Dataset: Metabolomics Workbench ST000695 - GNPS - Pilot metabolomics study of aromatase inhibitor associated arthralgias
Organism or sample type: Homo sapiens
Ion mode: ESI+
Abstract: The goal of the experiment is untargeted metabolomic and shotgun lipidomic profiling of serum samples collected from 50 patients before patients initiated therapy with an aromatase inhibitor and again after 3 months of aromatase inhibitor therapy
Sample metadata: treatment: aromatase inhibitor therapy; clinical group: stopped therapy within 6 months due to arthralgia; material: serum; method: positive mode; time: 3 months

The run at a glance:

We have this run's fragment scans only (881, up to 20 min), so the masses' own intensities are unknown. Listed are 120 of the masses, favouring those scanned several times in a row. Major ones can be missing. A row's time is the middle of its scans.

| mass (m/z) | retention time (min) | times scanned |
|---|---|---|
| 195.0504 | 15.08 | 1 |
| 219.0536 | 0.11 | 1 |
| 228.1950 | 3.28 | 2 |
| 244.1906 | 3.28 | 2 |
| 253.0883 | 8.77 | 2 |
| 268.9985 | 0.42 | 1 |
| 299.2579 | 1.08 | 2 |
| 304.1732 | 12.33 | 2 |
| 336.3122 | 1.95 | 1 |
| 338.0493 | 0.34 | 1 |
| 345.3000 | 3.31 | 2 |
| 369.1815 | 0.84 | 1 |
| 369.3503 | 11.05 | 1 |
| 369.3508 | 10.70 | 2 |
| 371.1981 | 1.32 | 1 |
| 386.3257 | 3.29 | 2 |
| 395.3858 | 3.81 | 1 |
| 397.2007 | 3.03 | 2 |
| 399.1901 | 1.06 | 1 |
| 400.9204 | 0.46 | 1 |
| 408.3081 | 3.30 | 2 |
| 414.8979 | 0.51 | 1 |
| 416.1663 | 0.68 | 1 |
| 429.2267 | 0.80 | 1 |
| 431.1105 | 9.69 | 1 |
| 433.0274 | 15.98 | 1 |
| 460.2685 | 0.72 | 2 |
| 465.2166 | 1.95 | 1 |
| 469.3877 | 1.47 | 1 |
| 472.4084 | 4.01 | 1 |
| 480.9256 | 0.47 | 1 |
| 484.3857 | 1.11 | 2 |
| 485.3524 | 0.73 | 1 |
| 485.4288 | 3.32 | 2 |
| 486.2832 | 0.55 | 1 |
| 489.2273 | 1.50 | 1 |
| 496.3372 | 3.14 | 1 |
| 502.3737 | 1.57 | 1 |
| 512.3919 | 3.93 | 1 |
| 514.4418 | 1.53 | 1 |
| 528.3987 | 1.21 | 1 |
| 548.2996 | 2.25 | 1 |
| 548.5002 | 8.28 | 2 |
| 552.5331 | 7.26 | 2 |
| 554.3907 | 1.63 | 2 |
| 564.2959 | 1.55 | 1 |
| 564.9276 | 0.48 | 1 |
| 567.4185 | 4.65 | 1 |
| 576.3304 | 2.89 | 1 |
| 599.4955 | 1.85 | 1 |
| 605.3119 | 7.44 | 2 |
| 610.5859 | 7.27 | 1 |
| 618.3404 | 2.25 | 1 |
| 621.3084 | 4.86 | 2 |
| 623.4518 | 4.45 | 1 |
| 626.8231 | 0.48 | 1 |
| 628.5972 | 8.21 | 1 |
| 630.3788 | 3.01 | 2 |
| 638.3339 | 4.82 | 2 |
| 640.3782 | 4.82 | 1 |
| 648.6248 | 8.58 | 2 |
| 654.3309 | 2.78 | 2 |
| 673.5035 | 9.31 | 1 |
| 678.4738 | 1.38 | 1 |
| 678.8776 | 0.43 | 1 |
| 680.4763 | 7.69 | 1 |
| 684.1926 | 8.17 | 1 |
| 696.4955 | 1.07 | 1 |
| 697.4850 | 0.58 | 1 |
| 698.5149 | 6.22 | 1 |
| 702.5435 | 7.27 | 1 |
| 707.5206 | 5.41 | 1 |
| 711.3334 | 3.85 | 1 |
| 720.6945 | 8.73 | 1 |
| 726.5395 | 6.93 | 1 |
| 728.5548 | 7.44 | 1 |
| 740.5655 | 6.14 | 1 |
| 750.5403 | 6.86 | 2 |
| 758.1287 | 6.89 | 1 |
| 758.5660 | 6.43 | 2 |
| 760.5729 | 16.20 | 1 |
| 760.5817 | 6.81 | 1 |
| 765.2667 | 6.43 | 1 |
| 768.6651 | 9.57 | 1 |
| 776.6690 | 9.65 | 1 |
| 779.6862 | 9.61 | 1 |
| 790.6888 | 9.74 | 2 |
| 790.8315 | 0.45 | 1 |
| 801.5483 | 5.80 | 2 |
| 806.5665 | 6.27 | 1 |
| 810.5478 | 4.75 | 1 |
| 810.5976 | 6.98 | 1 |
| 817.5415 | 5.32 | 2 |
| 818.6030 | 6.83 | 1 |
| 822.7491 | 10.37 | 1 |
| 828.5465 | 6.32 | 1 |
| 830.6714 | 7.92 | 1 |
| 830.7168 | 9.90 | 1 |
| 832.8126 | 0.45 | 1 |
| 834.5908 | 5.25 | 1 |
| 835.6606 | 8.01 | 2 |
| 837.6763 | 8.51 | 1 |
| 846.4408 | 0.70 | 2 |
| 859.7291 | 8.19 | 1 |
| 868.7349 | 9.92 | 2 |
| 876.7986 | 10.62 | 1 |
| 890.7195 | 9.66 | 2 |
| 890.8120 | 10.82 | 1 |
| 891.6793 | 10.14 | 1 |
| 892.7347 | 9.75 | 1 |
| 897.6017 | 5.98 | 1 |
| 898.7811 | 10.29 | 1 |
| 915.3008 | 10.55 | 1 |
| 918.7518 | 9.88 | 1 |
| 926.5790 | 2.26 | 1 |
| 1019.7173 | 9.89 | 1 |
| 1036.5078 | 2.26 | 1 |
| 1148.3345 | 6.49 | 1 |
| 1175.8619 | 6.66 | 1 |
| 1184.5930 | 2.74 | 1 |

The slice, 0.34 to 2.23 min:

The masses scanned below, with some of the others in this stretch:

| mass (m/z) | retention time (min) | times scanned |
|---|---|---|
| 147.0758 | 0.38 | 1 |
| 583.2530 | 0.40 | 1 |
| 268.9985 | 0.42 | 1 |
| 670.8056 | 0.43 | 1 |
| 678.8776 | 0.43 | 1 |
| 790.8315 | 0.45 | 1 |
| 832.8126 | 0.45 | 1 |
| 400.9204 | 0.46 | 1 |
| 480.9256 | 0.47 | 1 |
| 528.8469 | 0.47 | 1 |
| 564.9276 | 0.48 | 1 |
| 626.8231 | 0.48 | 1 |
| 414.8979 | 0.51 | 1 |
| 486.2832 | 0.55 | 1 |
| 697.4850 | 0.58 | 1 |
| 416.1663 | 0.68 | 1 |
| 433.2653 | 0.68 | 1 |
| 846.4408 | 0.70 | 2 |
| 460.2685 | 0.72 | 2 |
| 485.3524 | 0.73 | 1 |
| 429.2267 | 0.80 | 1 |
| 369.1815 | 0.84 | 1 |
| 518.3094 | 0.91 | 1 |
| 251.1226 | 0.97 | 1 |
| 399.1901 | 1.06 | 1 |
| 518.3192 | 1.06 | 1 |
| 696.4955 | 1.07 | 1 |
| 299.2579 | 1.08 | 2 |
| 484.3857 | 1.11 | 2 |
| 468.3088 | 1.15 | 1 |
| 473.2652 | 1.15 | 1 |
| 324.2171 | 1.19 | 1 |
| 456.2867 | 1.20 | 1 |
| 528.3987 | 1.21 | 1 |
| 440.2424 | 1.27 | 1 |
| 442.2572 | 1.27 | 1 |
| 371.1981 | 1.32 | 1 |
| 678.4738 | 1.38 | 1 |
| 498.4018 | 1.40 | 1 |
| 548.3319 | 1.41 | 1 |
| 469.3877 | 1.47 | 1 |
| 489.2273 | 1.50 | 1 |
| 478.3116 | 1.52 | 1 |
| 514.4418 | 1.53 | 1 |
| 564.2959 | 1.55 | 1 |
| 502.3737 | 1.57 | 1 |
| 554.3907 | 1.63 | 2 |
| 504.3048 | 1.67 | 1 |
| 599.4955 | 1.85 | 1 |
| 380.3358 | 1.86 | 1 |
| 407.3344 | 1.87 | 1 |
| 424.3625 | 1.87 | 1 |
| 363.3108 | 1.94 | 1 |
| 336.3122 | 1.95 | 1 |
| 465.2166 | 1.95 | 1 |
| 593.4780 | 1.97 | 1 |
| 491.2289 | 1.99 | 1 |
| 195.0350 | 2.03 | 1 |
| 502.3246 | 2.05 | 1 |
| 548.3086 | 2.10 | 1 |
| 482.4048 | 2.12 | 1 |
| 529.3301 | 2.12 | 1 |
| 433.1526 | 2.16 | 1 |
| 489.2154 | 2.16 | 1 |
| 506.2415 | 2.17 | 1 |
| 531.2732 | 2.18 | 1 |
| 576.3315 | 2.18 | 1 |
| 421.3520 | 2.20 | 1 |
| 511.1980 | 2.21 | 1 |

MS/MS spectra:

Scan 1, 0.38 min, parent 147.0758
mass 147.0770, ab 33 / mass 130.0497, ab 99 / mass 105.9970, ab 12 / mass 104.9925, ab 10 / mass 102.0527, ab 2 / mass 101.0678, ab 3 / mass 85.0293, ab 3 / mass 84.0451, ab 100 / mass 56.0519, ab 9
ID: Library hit: Glutamine; C5H10N2O3; [M+H]+; N=C(O)CCC(N)C(=O)O. (Carboxylic acids and derivatives).
Peak formulas, by exact mass:
147.0770 = C5H11N2O3+ (precursor)
130.0497 = C5H8NO3+
85.0293 = C4H5O2+
84.0451 = C4H6NO+

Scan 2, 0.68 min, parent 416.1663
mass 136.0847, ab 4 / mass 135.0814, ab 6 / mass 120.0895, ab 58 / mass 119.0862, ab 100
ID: Low-mass fragments fit 135.0814 C9H11O+, 119.0862 C9H11+.

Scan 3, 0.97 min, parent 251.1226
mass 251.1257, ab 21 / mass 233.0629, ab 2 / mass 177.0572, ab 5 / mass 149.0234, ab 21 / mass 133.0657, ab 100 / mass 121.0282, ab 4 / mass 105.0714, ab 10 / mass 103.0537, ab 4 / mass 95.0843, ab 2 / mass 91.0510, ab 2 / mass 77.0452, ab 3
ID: Low-mass fragments fit 105.0714 C8H9+. Ranked ion formulas (unconfirmed): C9H19N2O6+ 0.48.

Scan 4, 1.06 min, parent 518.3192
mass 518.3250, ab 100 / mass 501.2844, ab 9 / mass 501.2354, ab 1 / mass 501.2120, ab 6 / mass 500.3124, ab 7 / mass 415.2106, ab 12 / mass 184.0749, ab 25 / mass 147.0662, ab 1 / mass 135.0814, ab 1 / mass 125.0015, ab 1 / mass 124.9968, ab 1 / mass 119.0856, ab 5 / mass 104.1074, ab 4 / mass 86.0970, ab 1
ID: Lipid: LPC 18:3 (C26H48NO7P, [M+H]+). The chain is known only by its carbons and double bonds.
Peak formulas, by exact mass:
518.3250 = C26H49NO7P+ (precursor)
500.3124 = C26H47NO6P+
415.2106 = C20H34NO6P+•
135.0814 = C9H11O+
119.0856 = C9H11+
104.1074 = C5H14NO+

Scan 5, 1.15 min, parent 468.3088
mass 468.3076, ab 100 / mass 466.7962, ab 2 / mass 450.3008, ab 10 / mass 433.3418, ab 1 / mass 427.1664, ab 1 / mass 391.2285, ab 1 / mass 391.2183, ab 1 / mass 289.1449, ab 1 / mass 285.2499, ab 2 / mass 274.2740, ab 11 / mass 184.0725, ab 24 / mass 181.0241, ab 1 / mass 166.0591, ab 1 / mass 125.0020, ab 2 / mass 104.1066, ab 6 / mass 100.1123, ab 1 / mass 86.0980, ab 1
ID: Composition C22H47NO7P+; not identified further. Confidence 1.00. Class: Glycerophospholipids.
Peak formulas, by exact mass:
468.3076 = C22H47NO7P+ (precursor)
450.3008 = C22H45NO6P+
274.2740 = C16H36NO2+
184.0725 = C5H15NO4P+
104.1066 = C5H14NO+
100.1123 = C6H14N+

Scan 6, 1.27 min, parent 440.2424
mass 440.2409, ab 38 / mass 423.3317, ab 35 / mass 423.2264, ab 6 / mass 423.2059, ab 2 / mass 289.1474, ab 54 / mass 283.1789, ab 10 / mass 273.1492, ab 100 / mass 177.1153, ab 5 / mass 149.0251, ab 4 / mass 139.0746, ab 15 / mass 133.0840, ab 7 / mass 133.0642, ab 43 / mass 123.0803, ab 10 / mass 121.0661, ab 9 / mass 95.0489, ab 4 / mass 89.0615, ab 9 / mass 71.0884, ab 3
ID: Ion formula probably C26H34NO5+. Confidence 0.80.
Peak formulas, by exact mass:
440.2409 = C26H34NO5+ (precursor)
289.1474 = C20H19NO+•
273.1492 = C17H21O3+
139.0746 = C8H11O2+
133.0642 = C9H9O+
123.0803 = C8H11O+
121.0661 = C8H9O+
95.0489 = C6H7O+

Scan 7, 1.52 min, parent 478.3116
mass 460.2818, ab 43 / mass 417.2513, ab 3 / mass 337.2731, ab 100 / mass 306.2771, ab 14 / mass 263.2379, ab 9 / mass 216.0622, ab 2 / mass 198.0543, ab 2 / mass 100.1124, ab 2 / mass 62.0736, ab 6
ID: Ranked ion formulas (unconfirmed): C25H45NNaO6+ 0.12.

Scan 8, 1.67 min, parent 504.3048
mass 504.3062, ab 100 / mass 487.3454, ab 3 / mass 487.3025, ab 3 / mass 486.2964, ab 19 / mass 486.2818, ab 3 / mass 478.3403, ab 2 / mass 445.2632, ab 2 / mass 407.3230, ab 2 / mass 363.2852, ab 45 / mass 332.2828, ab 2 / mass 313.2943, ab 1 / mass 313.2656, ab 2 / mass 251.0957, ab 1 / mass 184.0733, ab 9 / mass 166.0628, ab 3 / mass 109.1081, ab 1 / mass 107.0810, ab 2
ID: Ion formula probably C25H47NO7P+. This scan alone may not settle the call.

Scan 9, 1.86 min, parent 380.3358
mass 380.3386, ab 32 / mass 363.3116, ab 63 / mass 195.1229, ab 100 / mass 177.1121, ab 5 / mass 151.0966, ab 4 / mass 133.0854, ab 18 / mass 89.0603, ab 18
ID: [M+NH4]+ of C20H42O5; probably 3,6,9,12-Tetraoxatetracosan-1-ol, CCCCCCCCCCCCOCCOCCOCCOCCO or a near isomer. Confidence 0.79. Class: Organooxygen compounds.
Peak formulas, by exact mass:
380.3386 = C20H46NO5+ (precursor)
363.3116 = C20H43O5+
195.1229 = C8H19O5+
151.0966 = C6H15O4+

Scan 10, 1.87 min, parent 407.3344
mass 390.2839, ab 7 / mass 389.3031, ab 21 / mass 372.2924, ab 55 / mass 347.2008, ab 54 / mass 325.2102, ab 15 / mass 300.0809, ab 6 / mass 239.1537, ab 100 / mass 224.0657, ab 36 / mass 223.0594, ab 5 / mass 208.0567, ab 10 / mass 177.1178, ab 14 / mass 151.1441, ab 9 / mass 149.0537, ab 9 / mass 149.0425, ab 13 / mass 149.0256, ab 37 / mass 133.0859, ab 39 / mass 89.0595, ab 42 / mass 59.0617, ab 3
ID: Ion formula probably C22H47O6+.

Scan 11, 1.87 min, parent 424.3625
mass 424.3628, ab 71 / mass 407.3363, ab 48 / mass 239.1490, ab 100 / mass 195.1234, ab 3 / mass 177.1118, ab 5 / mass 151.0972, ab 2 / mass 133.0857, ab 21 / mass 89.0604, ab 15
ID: [M+NH4]+ of C22H46O6; probably Laureth-5, CCCCCCCCCCCCOCCOCCOCCOCCOCCO or a near isomer. Confidence 0.78. Class: Organooxygen compounds.
Peak formulas, by exact mass:
424.3628 = C22H50NO6+ (precursor)
407.3363 = C22H47O6+
239.1490 = C10H23O6+

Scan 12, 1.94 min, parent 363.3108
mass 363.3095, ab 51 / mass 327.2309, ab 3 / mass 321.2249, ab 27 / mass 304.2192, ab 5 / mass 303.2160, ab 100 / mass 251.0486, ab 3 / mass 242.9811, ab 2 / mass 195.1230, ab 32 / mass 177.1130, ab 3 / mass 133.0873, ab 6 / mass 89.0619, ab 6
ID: Elutes with scan 9, and together they fit one molecule, C20H42O5, as [M+NH4]+ there and [M+H]+ here. That would make the ion C20H43O5+.

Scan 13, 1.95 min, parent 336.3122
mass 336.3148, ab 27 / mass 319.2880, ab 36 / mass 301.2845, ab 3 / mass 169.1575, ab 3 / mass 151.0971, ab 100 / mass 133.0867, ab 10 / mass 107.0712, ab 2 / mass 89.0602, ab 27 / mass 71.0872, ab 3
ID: [M+NH4]+ of C18H38O4; a weak lead is Triethylene Glycol Monododecyl Ether, CCCCCCCCCCCCOCCOCCOCCO or something close to it. This scan alone may not settle the call. Confidence 0.50.
Peak formulas, by exact mass:
336.3148 = C18H42NO4+ (precursor)
151.0971 = C6H15O4+

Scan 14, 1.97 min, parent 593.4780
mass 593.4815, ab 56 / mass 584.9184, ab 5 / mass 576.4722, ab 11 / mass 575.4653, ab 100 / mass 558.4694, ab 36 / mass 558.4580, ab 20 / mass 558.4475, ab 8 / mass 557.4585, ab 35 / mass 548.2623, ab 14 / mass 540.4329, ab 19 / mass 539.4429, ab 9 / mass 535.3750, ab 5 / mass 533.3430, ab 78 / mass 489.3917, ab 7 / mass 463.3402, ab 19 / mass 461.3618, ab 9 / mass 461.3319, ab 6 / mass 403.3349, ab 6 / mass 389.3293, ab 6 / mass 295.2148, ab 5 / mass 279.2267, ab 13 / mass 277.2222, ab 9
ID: Composition C36H65O6+; not identified further. This scan alone may not settle the call. Confidence 0.95.
Peak formulas, by exact mass:
593.4815 = C36H65O6+ (precursor)
576.4722 = C36H64O5+•
575.4653 = C36H63O5+
558.4694 = C36H62O4+•
557.4585 = C36H61O4+
539.4429 = C36H59O3+
489.3917 = C31H53O4+
463.3402 = C28H47O5+
461.3618 = C29H49O4+
389.3293 = C22H45O5+

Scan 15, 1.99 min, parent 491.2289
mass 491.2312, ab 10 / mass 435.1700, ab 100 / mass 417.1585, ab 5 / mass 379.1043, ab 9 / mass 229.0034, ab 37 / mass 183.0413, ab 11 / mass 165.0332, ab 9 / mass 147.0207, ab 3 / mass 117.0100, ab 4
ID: Ion formula probably C23H41O7P2+. Confidence 0.59. Class: Benzene and substituted derivatives.
Peak formulas, by exact mass:
491.2312 = C23H41O7P2+ (precursor)
435.1700 = C19H33O7P2+
417.1585 = C19H31O6P2+
229.0034 = C5H11O6P2+

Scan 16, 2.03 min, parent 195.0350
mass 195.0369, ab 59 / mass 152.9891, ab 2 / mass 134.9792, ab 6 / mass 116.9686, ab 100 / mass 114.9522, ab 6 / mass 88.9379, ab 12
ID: Reads as inorganic or metal-containing ion. Confidence 0.80.

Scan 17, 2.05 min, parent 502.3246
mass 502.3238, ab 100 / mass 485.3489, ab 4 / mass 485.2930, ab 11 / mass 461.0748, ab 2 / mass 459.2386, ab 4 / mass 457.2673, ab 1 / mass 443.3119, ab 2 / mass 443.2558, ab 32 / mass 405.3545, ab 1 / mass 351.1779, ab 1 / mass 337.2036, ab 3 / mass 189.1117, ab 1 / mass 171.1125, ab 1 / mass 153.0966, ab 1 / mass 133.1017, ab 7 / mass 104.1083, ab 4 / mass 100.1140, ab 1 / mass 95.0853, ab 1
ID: Likely the lipid LPC O-16:1 (C24H50NO6P, [M+Na]+). This scan alone may not settle the call. Confidence 0.77.
Peak formulas, by exact mass:
502.3238 = C24H50NNaO6P+ (precursor)
443.2558 = C21H41NaO6P+
133.1017 = C10H13+
104.1083 = C5H14NO+

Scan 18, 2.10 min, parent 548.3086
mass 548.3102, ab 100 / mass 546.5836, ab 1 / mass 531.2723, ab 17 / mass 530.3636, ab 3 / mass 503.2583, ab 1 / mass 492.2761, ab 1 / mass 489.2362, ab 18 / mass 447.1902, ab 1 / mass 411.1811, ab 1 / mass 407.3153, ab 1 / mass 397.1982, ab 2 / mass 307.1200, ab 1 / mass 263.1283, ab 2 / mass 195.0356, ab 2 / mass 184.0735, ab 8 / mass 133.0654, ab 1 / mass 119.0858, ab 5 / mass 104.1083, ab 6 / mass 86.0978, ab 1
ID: Mass differences fit C3H9N to 489.2362. Low-mass fragments fit 119.0858 C9H11+, 104.1083 C5H14NO+. Commonly read as 104.1083 (choline), though other structures fit.

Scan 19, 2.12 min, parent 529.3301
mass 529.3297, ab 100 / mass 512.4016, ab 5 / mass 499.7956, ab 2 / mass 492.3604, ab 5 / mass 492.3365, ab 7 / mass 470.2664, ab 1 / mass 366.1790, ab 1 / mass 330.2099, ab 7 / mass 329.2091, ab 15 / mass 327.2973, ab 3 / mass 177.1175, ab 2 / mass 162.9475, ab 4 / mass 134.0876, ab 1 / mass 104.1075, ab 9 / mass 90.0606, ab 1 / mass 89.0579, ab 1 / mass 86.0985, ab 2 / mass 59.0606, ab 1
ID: Low-mass fragments fit 104.1075 C5H14NO+, 59.0606 C2H7N2+. Commonly read as 104.1075 (choline), though other structures fit.

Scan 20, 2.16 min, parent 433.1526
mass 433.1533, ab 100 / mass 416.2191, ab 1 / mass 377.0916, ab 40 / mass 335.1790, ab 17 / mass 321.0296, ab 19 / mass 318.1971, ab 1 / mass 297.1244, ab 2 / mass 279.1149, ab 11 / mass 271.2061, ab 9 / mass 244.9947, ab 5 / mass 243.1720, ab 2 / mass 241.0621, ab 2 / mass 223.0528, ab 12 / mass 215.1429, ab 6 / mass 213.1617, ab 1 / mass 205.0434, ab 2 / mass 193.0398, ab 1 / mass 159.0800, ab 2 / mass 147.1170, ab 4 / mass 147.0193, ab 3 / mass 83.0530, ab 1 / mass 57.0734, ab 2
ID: Ion formula probably C24H27NaO4P+. Another ion of the same compound would help confirm this. Confidence 0.51.
Peak formulas, by exact mass:
433.1533 = C24H27NaO4P+ (precursor)
377.0916 = C20H19NaO4P+
321.0296 = C16H11NaO4P+
215.1429 = C15H19O+
159.0800 = C11H11O+
147.1170 = C11H15+
147.0193 = C3H9NaO3P+

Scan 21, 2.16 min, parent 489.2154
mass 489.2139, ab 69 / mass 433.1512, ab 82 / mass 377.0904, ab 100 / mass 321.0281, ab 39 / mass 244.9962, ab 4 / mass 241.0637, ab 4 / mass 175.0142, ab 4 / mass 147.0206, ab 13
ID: Ion formula probably C23H39O7P2+. Another ion of the same compound would help confirm this. Confidence 0.79.
Peak formulas, by exact mass:
489.2139 = C23H39O7P2+ (precursor)
377.0904 = C15H23O7P2+
321.0281 = C11H15O7P2+
147.0206 = C5H8O3P+

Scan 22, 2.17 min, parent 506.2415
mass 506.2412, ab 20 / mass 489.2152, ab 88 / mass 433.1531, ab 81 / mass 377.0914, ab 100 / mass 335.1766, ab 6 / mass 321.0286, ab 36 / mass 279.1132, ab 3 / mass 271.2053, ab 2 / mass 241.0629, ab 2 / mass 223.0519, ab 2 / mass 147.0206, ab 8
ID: Likely formula C23H38O7P2 ([M+NH4]+, ion C23H42NO7P2+). Confidence 0.81.
Peak formulas, by exact mass:
506.2412 = C23H42NO7P2+ (precursor)
489.2152 = C23H39O7P2+
433.1531 = C19H31O7P2+
377.0914 = C15H23O7P2+
321.0286 = C11H15O7P2+
147.0206 = C5H8O3P+
Ranked candidates for C23H38O7P2 [M+NH4]+:
CC(C)(C)c1cc(C(C)(C)C)c(OP2OCC3(CO2)COP(=O)(O)OC3)c(C(C)(C)C)c1 (in silico) (0.18)
something else (0.82)

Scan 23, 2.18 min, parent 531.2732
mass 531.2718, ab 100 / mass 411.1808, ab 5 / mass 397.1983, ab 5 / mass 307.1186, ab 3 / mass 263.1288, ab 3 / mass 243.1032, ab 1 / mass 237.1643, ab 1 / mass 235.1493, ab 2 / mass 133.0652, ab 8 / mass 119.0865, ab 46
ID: Ion formula probably C33H39O6+. Another ion of the same compound would help confirm this. Confidence 0.84.
Peak formulas, by exact mass:
531.2718 = C33H39O6+ (precursor)
411.1808 = C24H27O6+
397.1983 = C31H25+
307.1186 = C16H19O6+
263.1288 = C15H19O4+
235.1493 = C18H19+
133.0652 = C9H9O+
119.0865 = C9H11+

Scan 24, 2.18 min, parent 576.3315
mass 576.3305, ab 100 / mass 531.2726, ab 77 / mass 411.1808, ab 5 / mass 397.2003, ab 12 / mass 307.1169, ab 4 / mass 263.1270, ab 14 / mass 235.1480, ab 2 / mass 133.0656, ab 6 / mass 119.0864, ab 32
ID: Low-mass fragments fit 119.0864 C9H11+. Ranked ion formulas (unconfirmed): C35H46NO6+ 0.13.

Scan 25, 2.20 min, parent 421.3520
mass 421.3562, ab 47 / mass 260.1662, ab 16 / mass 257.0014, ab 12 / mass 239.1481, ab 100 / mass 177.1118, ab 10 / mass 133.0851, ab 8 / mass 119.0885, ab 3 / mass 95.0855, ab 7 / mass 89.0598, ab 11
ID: Ion formula probably C23H49O6+. This scan alone may not settle the call. Confidence 0.73.
Peak formulas, by exact mass:
421.3562 = C23H49O6+ (precursor)
239.1481 = C10H23O6+
95.0855 = C7H11+

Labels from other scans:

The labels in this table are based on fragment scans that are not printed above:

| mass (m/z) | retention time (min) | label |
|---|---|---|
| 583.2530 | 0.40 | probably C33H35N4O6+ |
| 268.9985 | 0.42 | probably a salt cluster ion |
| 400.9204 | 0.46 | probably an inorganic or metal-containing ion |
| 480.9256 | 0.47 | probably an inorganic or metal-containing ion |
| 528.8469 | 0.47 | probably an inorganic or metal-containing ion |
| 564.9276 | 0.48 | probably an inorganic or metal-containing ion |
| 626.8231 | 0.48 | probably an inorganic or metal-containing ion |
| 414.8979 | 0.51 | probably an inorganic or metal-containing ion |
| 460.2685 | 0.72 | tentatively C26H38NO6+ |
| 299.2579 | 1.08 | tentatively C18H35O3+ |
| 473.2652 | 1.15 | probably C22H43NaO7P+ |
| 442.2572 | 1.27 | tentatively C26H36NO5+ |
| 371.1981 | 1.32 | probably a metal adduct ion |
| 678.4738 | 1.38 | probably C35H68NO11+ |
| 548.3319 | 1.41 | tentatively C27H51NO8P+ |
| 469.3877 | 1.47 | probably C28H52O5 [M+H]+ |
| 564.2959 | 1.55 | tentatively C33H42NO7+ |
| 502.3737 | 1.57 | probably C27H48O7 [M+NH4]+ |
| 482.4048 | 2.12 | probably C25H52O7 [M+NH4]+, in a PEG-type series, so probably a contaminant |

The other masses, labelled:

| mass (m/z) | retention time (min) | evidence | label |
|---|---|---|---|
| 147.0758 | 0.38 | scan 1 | putatively Glutamine, C5H10N2O3 [M+H]+ |
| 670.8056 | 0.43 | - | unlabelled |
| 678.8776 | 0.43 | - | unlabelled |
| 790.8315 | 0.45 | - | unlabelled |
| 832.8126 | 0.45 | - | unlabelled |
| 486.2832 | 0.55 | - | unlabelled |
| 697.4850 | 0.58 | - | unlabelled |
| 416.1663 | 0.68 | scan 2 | unlabelled |
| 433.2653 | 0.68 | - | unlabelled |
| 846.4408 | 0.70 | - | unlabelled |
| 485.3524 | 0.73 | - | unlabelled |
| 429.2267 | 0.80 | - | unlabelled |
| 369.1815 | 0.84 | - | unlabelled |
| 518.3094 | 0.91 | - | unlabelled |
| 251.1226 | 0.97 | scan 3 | unlabelled |
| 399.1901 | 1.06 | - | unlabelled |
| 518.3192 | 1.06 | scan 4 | LPC 18:3, C26H48NO7P [M+H]+ |
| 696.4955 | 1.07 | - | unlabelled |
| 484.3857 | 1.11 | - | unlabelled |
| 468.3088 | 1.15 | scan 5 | C22H47NO7P+ |
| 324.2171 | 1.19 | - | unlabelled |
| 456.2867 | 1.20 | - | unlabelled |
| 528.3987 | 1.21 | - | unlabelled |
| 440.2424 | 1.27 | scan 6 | tentatively C26H34NO5+ |
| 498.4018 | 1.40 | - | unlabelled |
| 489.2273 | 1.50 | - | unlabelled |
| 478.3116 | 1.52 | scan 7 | unlabelled |
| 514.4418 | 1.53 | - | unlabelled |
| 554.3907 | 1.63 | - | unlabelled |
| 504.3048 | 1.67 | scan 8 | tentatively C25H47NO7P+ |
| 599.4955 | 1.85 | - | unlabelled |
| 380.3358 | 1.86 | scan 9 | likely 3,6,9,12-Tetraoxatetracosan-1-ol or an isomer, C20H42O5 [M+NH4]+, usually a lab contaminant |
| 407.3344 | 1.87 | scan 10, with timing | probably [M+H]+ of the molecule that gives 424.3625 (likely Laureth-5 or an isomer), usually a lab contaminant |
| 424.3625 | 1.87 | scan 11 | likely Laureth-5 or an isomer, C22H46O6 [M+NH4]+, usually a lab contaminant |
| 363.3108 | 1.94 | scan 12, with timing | probably [M+H]+ of the molecule that gives 380.3358 (likely 3,6,9,12-Tetraoxatetracosan-1-ol or an isomer), usually a lab contaminant |
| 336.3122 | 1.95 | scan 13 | tentatively Triethylene Glycol Monododecyl Ether or an isomer, C18H38O4 [M+NH4]+, usually a lab contaminant |
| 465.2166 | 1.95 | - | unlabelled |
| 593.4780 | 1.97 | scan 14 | probably C36H65O6+ |
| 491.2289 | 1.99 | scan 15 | tentatively C23H41O7P2+ |
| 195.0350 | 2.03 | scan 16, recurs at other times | probably an inorganic or metal-containing ion (perhaps background, or a peak's tail) |
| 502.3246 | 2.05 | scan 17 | likely LPC O-16:1, C24H50NO6P [M+Na]+ |
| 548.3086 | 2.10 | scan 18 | unlabelled |
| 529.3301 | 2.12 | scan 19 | unlabelled |
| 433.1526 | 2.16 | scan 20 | tentatively C24H27NaO4P+ |
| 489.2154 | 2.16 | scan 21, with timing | probably [M+H]+ of the molecule that gives 506.2415 (C23H38O7P2) |
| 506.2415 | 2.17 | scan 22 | probably C23H38O7P2 [M+NH4]+ |
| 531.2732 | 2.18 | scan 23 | tentatively C33H39O6+ |
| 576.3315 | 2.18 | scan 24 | unlabelled |
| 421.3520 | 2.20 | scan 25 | tentatively C23H49O6+ |
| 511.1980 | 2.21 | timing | probably [M+Na]+ of the molecule that gives 506.2415 (C23H38O7P2) |

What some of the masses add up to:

- At 1.86 min, 2 masses probably come from one molecule, likely 3,6,9,12-Tetraoxatetracosan-1-ol or an isomer (C20H42O5), usually a lab contaminant: 380.3358 [M+NH4]+ and 363.3108 [M+H]+.
- At 1.87 min, 2 masses probably come from one molecule, likely Laureth-5 or an isomer (C22H46O6), usually a lab contaminant: 424.3625 [M+NH4]+ and 407.3344 [M+H]+.
- At 2.17 min, 3 masses probably come from one molecule, C23H38O7P2: 506.2415 [M+NH4]+, 489.2154 [M+H]+ and 511.1980 [M+Na]+.